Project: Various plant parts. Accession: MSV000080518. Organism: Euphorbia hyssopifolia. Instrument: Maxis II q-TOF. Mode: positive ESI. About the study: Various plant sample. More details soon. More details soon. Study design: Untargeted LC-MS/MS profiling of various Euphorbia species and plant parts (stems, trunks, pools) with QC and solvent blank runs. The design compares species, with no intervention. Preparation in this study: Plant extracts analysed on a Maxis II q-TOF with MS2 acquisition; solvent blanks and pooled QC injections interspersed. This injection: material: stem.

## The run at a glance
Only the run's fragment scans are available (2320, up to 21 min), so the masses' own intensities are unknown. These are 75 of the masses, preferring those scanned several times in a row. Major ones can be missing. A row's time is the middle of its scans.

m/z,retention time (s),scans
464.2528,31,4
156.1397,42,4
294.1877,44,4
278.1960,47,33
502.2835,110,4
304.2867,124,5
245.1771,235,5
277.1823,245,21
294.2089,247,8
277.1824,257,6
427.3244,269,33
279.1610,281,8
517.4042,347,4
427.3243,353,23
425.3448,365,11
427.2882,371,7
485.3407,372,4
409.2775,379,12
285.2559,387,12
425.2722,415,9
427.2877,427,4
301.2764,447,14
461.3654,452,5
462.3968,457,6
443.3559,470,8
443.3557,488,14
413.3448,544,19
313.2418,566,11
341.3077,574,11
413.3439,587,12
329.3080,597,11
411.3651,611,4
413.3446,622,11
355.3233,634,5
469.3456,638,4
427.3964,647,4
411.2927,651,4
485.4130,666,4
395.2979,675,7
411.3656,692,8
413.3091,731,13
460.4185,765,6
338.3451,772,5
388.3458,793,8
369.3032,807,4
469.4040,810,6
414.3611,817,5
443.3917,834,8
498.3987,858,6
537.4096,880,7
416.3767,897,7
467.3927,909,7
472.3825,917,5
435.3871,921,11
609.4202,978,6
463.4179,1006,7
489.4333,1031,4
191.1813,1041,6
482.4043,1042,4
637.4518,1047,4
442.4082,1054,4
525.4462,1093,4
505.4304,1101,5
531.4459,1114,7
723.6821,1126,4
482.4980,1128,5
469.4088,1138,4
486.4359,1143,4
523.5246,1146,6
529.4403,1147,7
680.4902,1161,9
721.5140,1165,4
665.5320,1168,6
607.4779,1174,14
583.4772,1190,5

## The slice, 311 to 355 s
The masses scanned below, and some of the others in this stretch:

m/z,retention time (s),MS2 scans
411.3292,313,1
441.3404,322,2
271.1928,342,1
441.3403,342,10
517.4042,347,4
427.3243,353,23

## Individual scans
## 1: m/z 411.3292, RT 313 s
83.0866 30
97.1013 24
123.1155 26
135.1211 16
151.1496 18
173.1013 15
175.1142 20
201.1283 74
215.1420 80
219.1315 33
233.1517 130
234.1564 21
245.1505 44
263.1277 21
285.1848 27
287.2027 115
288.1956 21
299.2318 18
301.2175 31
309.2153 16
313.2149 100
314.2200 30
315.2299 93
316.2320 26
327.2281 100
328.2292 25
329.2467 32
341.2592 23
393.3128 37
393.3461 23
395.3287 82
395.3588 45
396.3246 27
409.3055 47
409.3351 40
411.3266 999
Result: Tentative composition C28H43O2+.

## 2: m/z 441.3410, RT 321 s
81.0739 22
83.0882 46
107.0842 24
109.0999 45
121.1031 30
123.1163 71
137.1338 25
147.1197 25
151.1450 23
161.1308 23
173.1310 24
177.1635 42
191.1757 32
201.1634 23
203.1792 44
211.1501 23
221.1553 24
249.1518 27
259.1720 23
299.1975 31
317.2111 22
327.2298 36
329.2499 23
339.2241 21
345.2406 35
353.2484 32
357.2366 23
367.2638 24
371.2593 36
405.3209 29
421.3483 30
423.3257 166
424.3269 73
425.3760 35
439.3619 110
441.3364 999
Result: Tentative composition C29H45O3+.

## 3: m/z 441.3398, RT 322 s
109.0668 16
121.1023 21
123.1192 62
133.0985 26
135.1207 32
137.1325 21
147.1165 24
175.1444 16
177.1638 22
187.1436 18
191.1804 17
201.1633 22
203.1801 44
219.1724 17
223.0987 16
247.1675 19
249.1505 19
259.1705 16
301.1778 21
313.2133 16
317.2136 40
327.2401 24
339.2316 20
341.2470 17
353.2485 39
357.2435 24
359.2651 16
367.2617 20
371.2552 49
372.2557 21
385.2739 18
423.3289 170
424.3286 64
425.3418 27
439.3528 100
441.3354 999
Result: Tentative composition C29H45O3+.

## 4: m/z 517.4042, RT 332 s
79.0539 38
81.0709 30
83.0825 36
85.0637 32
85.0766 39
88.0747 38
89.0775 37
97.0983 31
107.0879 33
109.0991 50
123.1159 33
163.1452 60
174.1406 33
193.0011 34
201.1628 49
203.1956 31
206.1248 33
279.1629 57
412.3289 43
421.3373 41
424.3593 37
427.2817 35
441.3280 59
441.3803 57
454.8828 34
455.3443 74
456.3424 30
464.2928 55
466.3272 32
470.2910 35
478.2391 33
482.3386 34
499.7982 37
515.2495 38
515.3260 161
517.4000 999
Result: Small ions: 85.0766 C4H9N2+, 79.0539 C6H7+.

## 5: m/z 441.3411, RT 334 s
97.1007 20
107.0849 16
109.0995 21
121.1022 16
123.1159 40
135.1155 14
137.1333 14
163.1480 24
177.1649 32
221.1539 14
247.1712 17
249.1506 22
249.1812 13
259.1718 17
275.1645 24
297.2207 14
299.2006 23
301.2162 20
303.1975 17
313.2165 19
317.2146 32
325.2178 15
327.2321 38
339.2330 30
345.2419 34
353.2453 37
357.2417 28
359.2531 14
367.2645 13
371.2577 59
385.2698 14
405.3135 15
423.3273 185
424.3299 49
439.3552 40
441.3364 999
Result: Tentative composition C29H45O3+.
Fragment ions:
- 97.1007 = C7H13+
- 107.0849 = C8H11+
- 137.1333 = C10H17+
- 221.1539 = C14H21O2+
- 275.1645 = C17H23O3+ loss of C12H22
- 297.2207 = C21H29O+ loss of C8H16O2
- 299.2006 = C20H27O2+ loss of C9H18O
- 301.2162 = C20H29O2+ loss of C9H16O
- 313.2165 = C21H29O2+ loss of C8H16O
- 327.2321 = C22H31O2+ loss of C7H14O
- 339.2330 = C23H31O2+ loss of C6H14O
- 345.2419 = C22H33O3+ loss of C7H12
- 357.2417 = C23H33O3+ loss of C6H12
- 367.2645 = C25H35O2+ loss of C4H10O
- 371.2577 = C24H35O3+ loss of C5H10
- 405.3135 = C29H41O+ loss of 2 H2O
- 423.3273 = C29H43O2+ loss of H2O
- 441.3364 = precursor

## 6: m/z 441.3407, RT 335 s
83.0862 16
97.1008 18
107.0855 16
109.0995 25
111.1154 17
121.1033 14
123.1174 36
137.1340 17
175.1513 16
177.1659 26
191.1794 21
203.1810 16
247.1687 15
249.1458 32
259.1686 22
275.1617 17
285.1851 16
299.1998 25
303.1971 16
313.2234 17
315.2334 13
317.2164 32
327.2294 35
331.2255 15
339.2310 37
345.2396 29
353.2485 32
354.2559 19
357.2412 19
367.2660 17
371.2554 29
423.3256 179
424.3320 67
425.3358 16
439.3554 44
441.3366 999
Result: Composition C29H45O3+; not identified further.
Fragment ions:
- 83.0862 = C6H11+
- 97.1008 = C7H13+
- 107.0855 = C8H11+
- 191.1794 = C14H23+
- 247.1687 = C16H23O2+ loss of C13H22O
- 259.1686 = C17H23O2+ loss of C12H22O
- 285.1851 = C19H25O2+ loss of C10H20O
- 299.1998 = C20H27O2+ loss of C9H18O
- 331.2255 = C21H31O3+ loss of C8H14
- 339.2310 = C23H31O2+ loss of C6H14O
- 353.2485 = C24H33O2+ loss of C5H12O
- 354.2559 = C24H34O2+•
- 357.2412 = C23H33O3+ loss of C6H12
- 423.3256 = C29H43O2+ loss of H2O
- 424.3320 = C29H44O2+•
- 441.3366 = precursor

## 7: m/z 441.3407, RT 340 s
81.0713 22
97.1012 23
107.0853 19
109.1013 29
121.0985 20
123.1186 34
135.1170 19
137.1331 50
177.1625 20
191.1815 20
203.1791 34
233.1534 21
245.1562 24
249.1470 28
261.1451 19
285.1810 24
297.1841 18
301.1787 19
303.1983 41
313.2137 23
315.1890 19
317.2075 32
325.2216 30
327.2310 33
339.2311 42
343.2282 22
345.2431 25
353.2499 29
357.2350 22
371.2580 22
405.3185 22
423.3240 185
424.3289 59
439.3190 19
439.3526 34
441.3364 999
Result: Composition C29H45O3+; not identified further.
Fragment ions:
- 97.1012 = C7H13+
- 107.0853 = C8H11+
- 109.1013 = C8H13+
- 137.1331 = C10H17+
- 233.1534 = C15H21O2+
- 297.1841 = C20H25O2+ loss of C9H20O
- 301.1787 = C19H25O3+ loss of C10H20
- 327.2310 = C22H31O2+ loss of C7H14O
- 339.2311 = C23H31O2+ loss of C6H14O
- 343.2282 = C22H31O3+ loss of C7H14
- 345.2431 = C22H33O3+ loss of C7H12
- 371.2580 = C24H35O3+ loss of C5H10
- 423.3240 = C29H43O2+ loss of H2O
- 441.3364 = precursor

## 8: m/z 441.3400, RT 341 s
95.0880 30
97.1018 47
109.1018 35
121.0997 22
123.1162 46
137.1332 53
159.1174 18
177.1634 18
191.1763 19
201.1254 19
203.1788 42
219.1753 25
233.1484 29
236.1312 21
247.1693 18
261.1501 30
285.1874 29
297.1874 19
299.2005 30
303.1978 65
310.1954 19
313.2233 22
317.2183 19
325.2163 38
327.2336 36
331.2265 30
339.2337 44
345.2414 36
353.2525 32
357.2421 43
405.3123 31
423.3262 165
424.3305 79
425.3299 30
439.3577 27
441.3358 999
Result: C29H45O3+; most likely C29H44O3 as [M+H]+. No structure assigned.

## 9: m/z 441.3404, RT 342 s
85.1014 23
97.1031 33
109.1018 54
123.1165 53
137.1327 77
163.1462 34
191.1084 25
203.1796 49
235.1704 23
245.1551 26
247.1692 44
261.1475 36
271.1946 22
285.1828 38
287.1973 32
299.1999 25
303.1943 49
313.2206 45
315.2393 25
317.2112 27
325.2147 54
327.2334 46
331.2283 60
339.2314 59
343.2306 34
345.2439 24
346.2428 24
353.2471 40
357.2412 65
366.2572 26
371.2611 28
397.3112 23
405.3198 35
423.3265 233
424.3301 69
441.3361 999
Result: Composition C29H45O3+; not identified further.
Fragment ions:
- 85.1014 = C6H13+
- 109.1018 = C8H13+
- 137.1327 = C10H17+
- 247.1692 = C16H23O2+ loss of C13H22O
- 261.1475 = C16H21O3+ loss of C13H24
- 299.1999 = C20H27O2+ loss of C9H18O
- 303.1943 = C19H27O3+ loss of C10H18
- 317.2112 = C20H29O3+ loss of C9H16
- 325.2147 = C22H29O2+ loss of C7H16O
- 327.2334 = C22H31O2+ loss of C7H14O
- 331.2283 = C21H31O3+ loss of C8H14
- 339.2314 = C23H31O2+ loss of C6H14O
- 345.2439 = C22H33O3+ loss of C7H12
- 353.2471 = C24H33O2+ loss of C5H12O
- 357.2412 = C23H33O3+ loss of C6H12
- 397.3112 = C27H41O2+ loss of C2H4O
- 423.3265 = C29H43O2+ loss of H2O
- 441.3361 = precursor

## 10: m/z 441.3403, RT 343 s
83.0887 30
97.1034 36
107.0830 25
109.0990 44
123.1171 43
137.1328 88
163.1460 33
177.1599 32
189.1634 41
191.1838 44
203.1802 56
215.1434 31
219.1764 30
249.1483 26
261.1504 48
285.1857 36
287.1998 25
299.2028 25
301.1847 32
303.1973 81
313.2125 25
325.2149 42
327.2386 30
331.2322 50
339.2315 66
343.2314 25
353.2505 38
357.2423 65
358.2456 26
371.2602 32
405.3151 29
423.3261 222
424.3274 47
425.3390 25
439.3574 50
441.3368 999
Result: Composition C29H45O3+; not identified further. This scan alone may not settle the call.

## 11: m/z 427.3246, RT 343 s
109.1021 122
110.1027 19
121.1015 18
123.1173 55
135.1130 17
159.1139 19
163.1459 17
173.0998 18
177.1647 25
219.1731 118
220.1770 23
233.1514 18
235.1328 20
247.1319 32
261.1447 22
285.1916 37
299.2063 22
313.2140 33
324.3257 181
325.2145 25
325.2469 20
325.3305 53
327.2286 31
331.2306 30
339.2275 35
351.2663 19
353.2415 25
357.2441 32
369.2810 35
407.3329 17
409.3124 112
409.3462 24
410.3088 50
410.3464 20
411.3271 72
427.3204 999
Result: Composition C28H43O3+; not identified further. This scan alone may not settle the call.

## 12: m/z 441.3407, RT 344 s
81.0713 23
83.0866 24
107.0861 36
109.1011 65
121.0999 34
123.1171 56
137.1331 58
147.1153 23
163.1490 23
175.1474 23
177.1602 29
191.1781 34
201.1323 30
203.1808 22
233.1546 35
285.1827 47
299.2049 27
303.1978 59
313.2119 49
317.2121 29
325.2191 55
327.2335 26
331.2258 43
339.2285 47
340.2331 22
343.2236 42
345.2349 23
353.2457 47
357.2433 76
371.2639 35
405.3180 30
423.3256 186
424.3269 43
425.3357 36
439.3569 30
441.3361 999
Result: C29H45O3+; most likely C29H44O3 as [M+H]+. No structure assigned.

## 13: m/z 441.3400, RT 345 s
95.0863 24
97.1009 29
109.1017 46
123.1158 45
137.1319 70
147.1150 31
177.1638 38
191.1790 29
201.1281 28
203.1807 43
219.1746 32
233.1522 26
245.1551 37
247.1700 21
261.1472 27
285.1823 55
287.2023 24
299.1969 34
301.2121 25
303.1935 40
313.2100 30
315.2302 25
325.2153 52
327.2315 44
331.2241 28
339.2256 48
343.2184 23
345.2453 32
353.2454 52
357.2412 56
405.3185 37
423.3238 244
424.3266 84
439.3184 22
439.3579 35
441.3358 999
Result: Composition C29H45O3+; not identified further.

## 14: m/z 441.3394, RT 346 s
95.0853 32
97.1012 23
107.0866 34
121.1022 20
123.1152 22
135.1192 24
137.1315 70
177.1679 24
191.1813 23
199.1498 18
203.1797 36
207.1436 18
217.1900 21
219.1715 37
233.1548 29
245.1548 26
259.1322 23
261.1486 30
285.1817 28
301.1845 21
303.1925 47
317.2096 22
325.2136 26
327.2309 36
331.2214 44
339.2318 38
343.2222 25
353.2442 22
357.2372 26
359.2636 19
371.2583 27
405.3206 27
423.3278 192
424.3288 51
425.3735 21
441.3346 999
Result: Composition C29H45O3+; not identified further.

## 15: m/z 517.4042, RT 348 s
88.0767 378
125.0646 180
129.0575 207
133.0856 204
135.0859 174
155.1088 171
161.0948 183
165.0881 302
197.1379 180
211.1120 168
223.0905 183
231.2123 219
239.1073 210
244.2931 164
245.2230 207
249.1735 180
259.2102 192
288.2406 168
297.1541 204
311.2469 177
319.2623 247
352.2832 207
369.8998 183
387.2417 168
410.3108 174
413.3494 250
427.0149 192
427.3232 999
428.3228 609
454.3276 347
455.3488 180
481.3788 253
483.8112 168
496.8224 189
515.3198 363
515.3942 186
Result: Mass differences fit 2 H2O to 481.3788.

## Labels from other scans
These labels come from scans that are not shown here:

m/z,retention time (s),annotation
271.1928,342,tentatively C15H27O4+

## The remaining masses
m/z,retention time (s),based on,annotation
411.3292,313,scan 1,tentatively C28H43O2+
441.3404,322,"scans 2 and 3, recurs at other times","tentatively C29H45O3+ (perhaps background, or a peak's tail)"
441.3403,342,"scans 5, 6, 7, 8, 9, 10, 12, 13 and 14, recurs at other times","probably C29H44O3 [M+H]+ (perhaps background, or a peak's tail)"
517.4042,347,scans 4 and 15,unassigned
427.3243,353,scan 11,probably C28H43O3+